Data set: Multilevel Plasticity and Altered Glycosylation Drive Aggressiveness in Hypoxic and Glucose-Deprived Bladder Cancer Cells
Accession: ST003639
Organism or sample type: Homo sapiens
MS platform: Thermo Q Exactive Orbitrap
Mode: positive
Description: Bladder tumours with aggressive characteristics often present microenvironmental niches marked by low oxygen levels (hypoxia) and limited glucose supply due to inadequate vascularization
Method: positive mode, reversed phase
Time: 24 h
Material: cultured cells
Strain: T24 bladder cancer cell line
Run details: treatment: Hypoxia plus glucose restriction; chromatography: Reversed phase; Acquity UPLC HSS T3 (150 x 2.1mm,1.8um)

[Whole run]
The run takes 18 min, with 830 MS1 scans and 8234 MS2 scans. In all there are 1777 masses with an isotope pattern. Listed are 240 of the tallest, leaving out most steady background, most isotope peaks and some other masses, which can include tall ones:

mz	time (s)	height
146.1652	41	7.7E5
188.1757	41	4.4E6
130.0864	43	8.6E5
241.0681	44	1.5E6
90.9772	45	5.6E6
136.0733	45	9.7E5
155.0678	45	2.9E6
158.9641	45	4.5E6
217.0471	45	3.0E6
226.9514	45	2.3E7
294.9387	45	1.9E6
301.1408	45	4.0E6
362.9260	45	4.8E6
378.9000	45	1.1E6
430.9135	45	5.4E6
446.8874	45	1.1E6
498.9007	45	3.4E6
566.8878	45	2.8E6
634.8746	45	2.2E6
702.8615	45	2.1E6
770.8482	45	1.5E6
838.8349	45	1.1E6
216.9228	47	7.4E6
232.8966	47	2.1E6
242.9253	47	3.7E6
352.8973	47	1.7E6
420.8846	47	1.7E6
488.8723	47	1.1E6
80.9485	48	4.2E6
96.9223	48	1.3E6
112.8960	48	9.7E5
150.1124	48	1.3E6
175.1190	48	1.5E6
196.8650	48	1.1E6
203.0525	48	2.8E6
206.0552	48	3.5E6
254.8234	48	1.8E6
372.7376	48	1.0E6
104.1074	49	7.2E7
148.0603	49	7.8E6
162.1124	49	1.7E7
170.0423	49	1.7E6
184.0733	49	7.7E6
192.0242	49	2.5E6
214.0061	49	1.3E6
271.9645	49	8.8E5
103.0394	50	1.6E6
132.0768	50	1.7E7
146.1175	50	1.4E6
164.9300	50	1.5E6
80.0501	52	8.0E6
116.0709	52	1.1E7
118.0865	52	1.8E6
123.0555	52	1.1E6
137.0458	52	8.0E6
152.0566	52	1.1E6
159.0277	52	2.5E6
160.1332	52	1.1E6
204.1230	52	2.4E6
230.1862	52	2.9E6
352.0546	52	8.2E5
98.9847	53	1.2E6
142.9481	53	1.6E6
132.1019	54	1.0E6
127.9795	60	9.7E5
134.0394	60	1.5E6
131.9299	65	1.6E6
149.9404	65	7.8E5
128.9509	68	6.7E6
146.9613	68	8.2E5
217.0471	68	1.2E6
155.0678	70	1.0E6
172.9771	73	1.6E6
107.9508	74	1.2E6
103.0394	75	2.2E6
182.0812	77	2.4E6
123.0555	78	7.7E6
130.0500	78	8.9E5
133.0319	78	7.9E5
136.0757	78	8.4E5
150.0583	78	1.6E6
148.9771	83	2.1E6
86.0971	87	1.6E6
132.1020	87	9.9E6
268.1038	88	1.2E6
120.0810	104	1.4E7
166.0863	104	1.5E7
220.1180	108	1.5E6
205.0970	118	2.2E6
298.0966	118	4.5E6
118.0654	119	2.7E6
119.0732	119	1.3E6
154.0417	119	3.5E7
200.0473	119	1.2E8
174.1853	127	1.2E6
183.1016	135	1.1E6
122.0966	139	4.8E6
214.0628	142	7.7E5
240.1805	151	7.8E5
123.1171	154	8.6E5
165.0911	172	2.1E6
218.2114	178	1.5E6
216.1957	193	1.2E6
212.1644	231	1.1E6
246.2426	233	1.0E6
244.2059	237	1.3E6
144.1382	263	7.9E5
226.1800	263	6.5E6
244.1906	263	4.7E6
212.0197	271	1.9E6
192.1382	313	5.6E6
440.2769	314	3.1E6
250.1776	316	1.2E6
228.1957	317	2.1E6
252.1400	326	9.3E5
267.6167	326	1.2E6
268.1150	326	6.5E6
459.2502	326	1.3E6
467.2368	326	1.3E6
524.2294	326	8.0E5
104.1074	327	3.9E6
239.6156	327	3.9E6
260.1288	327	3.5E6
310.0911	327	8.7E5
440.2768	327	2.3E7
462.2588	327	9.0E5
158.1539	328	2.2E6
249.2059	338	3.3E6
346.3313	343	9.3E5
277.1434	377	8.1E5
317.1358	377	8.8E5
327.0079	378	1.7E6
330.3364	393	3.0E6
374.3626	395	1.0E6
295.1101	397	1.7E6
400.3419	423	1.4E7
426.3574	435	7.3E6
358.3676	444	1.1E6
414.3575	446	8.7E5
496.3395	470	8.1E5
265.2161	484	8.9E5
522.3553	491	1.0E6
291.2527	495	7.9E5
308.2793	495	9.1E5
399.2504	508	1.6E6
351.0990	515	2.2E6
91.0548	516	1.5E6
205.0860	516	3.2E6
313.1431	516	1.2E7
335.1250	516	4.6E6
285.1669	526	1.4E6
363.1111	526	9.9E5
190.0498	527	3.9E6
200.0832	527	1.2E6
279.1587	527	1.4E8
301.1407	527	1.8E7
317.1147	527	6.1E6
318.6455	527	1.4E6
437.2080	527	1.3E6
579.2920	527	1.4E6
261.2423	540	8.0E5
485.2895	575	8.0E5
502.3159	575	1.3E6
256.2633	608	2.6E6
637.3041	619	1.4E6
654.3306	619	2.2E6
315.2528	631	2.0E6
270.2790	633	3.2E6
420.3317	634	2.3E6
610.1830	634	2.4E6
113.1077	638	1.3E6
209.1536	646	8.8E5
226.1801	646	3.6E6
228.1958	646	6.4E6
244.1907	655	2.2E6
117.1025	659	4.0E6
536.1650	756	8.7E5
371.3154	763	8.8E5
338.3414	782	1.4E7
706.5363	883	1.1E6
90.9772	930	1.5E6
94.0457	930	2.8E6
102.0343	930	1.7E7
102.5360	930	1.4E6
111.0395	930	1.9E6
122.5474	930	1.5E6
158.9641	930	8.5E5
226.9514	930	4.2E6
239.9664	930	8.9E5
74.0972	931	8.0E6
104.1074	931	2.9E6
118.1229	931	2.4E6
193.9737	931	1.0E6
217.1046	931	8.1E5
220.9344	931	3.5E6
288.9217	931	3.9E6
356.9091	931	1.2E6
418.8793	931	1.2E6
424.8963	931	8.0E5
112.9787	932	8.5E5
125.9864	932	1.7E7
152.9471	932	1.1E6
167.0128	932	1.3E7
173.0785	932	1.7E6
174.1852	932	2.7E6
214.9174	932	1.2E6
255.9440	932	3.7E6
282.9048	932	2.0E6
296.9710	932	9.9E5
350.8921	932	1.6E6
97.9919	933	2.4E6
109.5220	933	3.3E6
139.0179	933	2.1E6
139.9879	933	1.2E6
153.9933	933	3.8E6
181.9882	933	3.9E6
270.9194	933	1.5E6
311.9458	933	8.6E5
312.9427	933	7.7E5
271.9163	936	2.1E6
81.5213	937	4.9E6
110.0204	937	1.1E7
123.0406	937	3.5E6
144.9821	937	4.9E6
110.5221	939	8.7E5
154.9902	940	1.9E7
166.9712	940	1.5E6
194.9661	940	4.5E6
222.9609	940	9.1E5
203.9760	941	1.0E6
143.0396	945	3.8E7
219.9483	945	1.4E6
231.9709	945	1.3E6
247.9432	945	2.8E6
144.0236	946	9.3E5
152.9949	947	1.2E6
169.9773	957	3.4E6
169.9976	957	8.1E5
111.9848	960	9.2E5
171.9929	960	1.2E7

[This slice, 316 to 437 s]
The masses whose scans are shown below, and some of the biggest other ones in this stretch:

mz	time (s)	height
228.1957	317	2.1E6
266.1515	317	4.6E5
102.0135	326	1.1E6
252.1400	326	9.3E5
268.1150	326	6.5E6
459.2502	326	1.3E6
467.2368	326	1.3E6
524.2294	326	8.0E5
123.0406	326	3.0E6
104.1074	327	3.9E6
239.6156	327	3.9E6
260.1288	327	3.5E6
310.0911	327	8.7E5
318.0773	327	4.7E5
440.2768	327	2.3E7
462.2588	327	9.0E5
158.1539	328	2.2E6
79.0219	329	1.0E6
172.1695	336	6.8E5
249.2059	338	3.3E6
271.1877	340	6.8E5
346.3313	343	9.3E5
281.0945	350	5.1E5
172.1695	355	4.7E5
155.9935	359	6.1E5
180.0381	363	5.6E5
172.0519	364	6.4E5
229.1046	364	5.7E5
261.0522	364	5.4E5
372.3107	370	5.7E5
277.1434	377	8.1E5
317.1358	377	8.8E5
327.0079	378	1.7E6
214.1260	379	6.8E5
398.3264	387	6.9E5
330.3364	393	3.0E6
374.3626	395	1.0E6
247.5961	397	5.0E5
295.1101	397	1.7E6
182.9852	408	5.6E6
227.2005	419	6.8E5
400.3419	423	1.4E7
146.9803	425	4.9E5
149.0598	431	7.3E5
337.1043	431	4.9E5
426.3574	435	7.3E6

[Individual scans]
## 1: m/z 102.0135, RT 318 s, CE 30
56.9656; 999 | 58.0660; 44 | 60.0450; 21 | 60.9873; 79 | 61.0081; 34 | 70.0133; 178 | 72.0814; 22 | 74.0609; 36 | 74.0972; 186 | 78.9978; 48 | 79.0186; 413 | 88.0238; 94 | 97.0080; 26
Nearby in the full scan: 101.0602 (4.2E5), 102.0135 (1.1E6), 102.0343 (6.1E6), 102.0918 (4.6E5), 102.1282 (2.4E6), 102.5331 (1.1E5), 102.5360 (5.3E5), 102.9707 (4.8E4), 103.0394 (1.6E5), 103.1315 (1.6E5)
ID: Unknown. The spectrum may be mixed.

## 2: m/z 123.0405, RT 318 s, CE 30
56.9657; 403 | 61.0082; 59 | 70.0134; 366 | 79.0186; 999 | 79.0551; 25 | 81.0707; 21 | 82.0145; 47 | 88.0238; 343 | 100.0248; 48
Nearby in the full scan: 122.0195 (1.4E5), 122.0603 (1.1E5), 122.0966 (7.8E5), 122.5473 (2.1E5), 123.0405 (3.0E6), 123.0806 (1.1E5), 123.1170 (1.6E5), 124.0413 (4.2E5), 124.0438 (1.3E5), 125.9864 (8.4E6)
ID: Likely magnesium adduct ion: MgC4H7N2O+.

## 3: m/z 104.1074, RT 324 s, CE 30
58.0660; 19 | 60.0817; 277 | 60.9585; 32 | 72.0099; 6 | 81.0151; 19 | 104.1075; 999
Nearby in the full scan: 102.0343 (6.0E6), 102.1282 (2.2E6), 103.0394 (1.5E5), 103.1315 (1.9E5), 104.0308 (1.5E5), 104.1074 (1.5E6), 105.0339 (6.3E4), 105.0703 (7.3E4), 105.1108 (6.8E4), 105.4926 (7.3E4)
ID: [M]+ of C5H14NO; probably Choline, C[N+](C)(C)CCO or a near isomer. Class: Organonitrogen compounds.
Peak assignments: m/z 58.0660 C3H8N+ loss of C2H6O | m/z 60.0817 C3H10N+ loss of C2H4O | m/z 104.1075 precursor
Candidates for C5H14NO [M]+, with the chance of each: 0.46 Choline, C[N+](C)(C)CCO | 0.54 other

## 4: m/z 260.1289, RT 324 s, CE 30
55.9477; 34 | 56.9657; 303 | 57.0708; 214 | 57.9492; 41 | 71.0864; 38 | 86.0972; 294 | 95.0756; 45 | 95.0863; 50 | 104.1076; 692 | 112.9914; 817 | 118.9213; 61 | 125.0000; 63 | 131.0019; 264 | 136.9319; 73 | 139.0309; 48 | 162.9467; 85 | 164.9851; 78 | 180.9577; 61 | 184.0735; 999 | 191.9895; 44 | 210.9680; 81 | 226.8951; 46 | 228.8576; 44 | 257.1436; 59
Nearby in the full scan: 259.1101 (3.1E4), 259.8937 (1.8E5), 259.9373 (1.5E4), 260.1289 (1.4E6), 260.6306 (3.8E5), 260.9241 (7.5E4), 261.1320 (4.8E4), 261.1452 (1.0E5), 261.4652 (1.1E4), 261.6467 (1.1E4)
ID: Reads as multiply charged ion. This ion alone may not settle the call.

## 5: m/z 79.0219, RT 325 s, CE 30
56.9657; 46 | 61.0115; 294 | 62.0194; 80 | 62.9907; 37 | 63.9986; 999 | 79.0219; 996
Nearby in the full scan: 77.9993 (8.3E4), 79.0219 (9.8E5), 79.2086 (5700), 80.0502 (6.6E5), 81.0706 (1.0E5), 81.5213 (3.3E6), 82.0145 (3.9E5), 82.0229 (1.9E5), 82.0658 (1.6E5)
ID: Tentative composition C2H7OS+.
Peak assignments: m/z 61.0115 C2H5S+ loss of H2O | m/z 79.0219 precursor
Candidates for C2H6OS [M+H]+, with the chance of each: 0.41 Dimethyl sulfoxide, C[S+](C)[O-] | 0.04 2-Mercaptoethanol, OCCS | 0.55 other

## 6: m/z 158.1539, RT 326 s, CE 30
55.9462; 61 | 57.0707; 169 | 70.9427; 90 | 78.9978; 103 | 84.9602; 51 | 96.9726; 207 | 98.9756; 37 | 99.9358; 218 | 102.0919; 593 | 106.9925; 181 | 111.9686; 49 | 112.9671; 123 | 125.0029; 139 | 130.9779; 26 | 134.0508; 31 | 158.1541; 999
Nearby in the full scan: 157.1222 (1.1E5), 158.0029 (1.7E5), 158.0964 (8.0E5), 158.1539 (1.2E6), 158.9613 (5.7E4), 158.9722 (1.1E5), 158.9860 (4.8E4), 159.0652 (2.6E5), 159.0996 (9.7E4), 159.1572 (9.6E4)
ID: Tentative composition C9H20NO+.

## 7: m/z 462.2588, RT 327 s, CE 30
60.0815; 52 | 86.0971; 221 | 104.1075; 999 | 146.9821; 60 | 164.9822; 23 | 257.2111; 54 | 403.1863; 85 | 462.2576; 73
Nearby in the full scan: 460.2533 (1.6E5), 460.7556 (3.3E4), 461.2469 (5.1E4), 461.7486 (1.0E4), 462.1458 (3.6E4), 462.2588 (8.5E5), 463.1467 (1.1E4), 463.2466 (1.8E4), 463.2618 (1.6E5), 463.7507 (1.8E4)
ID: Likely the lipid LPC 12:0 (C20H42NO7P, [M+Na]+).
Peak assignments: m/z 60.0815 C3H10N+ | m/z 86.0971 C5H12N+ | m/z 104.1075 C5H14NO+ | m/z 146.9821 C2H5NaO4P+ | m/z 403.1863 C17H33NaO7P+ loss of C3H9N | m/z 462.2576 precursor

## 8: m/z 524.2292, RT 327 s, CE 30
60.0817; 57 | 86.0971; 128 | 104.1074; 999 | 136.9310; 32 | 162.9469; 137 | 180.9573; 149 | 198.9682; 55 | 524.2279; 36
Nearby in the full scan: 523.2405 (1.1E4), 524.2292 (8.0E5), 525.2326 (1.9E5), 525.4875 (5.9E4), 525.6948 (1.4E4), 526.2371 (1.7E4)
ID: Fragments with one fitting formula: 104.1074 C5H14NO+, 86.0971 C5H12N+, 60.0817 C3H10N+. Commonly read as 104.1074 (choline), though other structures fit. Tentative formulas, best first: C24H39NNaO8S+, score 0.10.

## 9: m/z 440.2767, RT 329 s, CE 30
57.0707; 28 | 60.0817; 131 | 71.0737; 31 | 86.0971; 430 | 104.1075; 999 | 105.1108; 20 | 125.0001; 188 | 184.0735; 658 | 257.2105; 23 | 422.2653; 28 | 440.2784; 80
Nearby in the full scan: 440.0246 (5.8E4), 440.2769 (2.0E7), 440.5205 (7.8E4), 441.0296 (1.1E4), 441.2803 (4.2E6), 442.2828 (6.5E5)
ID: Elutes with scan 7, and together they fit one molecule, C20H42NO7P, as [M+Na]+ there and [M+H]+ here. Level 3: LPC 12:0 | C20H42NO7P | [M+H]+.
Peak assignments: m/z 60.0817 C3H10N+ | m/z 86.0971 C5H12N+ | m/z 104.1075 C5H14NO+ | m/z 125.0001 C2H6O4P+ | m/z 184.0735 C5H15NO4P+ | m/z 440.2784 precursor

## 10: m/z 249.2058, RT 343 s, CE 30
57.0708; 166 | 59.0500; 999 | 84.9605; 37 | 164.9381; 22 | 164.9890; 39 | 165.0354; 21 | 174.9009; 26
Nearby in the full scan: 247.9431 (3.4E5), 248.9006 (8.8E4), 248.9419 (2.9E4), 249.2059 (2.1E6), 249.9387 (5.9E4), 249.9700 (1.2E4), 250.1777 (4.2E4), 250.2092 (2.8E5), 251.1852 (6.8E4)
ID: Composition C13H29O4+; not identified further. Class: Organooxygen compounds.
Peak assignments: m/z 57.0708 C4H9+ | m/z 59.0500 C3H7O+

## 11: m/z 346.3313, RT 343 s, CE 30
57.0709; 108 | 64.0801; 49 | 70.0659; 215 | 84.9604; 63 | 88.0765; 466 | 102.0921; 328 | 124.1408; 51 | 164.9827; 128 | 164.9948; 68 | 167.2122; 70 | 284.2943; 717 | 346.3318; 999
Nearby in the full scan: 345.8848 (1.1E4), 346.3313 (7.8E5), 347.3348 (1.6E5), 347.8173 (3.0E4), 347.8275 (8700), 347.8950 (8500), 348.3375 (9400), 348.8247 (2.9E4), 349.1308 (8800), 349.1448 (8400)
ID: Tentative composition C20H44NO3+. The call may need more than this one scan.
Peak assignments: m/z 57.0709 C4H9+ | m/z 70.0659 C4H8N+ | m/z 88.0765 C4H10NO+ | m/z 102.0921 C5H12NO+ | m/z 346.3318 precursor

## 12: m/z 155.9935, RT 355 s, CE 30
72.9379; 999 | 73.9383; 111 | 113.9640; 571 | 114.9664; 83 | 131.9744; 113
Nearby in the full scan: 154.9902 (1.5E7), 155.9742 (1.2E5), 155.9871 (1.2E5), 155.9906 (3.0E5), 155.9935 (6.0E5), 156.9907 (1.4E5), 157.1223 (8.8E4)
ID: Reads as inorganic or metal-containing ion. The spectrum may be mixed.

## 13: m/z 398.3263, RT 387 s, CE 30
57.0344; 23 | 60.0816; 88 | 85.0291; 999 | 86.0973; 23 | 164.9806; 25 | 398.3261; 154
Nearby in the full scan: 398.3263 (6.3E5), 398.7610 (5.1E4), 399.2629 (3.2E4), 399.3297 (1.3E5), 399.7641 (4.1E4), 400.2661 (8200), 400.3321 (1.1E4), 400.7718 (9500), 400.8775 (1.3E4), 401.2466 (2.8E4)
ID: Composition C23H44NO4+; not identified further.
Peak assignments: m/z 60.0816 C3H10N+ | m/z 85.0291 C4H5O2+ | m/z 398.3261 precursor

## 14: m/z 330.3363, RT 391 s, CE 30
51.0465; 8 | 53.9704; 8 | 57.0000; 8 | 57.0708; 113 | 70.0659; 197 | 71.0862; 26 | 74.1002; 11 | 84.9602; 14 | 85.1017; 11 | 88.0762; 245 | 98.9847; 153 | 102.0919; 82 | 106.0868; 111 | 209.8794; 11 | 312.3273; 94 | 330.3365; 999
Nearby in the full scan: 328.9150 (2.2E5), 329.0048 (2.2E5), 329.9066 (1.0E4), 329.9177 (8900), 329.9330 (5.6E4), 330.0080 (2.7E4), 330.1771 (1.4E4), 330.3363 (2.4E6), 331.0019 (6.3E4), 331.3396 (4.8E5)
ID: Composition C20H44NO2+; not identified further.
Peak assignments: m/z 57.0708 C4H9+ | m/z 71.0862 C5H11+ | m/z 85.1017 C6H13+ | m/z 312.3273 C20H42NO+ loss of H2O | m/z 330.3365 precursor

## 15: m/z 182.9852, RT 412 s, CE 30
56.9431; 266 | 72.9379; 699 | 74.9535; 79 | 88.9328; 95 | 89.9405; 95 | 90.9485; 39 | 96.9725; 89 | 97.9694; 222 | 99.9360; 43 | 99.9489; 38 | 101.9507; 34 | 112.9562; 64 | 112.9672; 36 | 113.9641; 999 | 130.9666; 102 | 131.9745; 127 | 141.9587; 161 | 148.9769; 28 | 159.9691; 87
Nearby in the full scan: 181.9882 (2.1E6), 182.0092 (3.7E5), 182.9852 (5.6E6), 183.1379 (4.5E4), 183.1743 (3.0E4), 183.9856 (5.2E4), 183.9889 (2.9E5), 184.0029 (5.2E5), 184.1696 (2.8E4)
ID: Reads as inorganic or metal-containing ion.

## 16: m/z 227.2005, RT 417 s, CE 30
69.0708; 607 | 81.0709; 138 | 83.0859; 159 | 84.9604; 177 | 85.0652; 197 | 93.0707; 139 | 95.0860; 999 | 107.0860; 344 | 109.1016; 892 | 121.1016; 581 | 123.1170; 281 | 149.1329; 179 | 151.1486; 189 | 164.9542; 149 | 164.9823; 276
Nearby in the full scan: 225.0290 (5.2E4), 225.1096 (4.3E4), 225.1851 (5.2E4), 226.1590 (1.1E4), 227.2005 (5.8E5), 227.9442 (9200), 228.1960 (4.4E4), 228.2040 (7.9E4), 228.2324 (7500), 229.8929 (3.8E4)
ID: Ion C14H27O2+, likely [M+H]+ of C14H26O2; structure open.
Peak assignments: m/z 69.0708 C5H9+ | m/z 81.0709 C6H9+ | m/z 83.0859 C6H11+ | m/z 85.0652 C5H9O+ | m/z 93.0707 C7H9+ | m/z 95.0860 C7H11+ | m/z 107.0860 C8H11+ | m/z 109.1016 C8H13+ | m/z 121.1016 C9H13+ | m/z 123.1170 C9H15+ | m/z 149.1329 C11H17+ | m/z 151.1486 C11H19+ loss of C3H8O2

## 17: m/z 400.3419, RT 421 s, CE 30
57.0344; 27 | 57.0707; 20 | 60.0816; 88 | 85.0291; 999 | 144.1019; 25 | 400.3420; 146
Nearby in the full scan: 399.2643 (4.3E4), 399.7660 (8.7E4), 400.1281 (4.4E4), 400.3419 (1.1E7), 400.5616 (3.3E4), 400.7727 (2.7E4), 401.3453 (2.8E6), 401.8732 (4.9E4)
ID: Composition C23H46NO4+; not identified further.
Peak assignments: m/z 60.0816 C3H10N+ | m/z 85.0291 C4H5O2+ | m/z 400.3420 precursor

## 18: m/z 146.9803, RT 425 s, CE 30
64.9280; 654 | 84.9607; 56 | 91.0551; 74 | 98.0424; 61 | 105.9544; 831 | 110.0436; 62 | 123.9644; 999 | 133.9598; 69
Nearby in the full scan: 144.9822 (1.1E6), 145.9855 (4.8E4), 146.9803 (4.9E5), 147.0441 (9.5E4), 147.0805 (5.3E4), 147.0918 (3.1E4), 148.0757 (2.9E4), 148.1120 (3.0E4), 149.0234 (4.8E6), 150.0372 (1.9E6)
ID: Reads as inorganic or metal-containing ion.

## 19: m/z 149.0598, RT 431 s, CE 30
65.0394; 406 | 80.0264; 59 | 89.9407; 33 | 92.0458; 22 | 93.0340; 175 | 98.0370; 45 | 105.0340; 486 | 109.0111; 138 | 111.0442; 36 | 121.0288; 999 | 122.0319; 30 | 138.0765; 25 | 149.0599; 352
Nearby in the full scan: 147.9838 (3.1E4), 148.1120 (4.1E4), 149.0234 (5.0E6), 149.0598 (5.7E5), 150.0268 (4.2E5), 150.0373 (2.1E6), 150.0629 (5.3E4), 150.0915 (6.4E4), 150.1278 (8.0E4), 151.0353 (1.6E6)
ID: Composition C9H9O2+; not identified further.
Peak assignments: m/z 65.0394 C5H5+ loss of C4H4O2 | m/z 93.0340 C6H5O+ loss of C3H4O | m/z 105.0340 C7H5O+ loss of C2H4O | m/z 121.0288 C7H5O2+ loss of C2H4 | m/z 149.0599 precursor
Candidates for C9H10O3 [M+H-H2O]+, with the chance of each: 0.36 Ethyl salicylate, CCOC(=O)c1ccccc1O | 0.03 2-Ethoxybenzoic acid, CCOc1ccccc1C(=O)O | 0.61 other

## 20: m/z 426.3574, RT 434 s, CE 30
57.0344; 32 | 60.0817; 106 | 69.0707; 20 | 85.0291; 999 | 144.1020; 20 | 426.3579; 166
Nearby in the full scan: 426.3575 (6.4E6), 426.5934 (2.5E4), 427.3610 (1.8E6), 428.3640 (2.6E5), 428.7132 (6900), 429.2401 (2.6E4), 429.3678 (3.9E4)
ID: Composition C25H48NO4+; not identified further.
Peak assignments: m/z 60.0817 C3H10N+ | m/z 85.0291 C4H5O2+ | m/z 426.3579 precursor

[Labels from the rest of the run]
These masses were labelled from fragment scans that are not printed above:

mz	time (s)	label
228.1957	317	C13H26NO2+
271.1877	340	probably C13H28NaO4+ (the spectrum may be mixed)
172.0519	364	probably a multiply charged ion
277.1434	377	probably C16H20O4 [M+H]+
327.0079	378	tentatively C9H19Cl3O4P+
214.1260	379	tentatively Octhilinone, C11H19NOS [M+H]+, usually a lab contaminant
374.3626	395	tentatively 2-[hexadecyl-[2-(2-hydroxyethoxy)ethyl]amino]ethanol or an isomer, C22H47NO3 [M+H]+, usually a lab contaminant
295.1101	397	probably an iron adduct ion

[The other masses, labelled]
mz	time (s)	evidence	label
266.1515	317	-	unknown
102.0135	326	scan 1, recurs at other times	unknown (perhaps background, or a peak's tail)
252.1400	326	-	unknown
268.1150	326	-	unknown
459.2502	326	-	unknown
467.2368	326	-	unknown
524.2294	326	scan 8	unknown
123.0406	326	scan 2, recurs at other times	probably a magnesium adduct ion (perhaps background, or a peak's tail)
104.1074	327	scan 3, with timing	likely Choline or an isomer, C5H14NO [M]+, though it may just be an in-source fragment of the molecule that gives 440.2768 (LPC 12:0)
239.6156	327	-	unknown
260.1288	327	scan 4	probably a multiply charged ion
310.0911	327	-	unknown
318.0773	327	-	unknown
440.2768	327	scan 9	LPC 12:0, C20H42NO7P [M+H]+
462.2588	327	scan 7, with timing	probably [M+Na]+ of the molecule that gives 440.2768 (LPC 12:0)
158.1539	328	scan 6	tentatively C9H20NO+
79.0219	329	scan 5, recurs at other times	tentatively C2H7OS+ (perhaps background, or a peak's tail)
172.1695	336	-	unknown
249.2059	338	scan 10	C13H29O4+
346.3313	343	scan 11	tentatively C20H44NO3+
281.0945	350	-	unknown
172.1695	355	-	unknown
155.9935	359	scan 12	probably an inorganic or metal-containing ion
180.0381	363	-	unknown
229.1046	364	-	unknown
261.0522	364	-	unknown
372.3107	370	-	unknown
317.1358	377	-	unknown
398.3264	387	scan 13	C23H44NO4+
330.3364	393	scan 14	C20H44NO2+
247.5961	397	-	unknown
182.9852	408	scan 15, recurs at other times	probably an inorganic or metal-containing ion (perhaps background, or a peak's tail)
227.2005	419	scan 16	probably C14H26O2 [M+H]+
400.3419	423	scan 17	C23H46NO4+
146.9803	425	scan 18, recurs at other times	probably an inorganic or metal-containing ion (perhaps background, or a peak's tail)
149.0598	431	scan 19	C9H9O2+
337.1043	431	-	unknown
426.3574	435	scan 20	C25H48NO4+

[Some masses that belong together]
- At 327 s, 2 masses probably come from one molecule, LPC 12:0 (C20H42NO7P): 440.2768 [M+H]+ and 462.2588 [M+Na]+.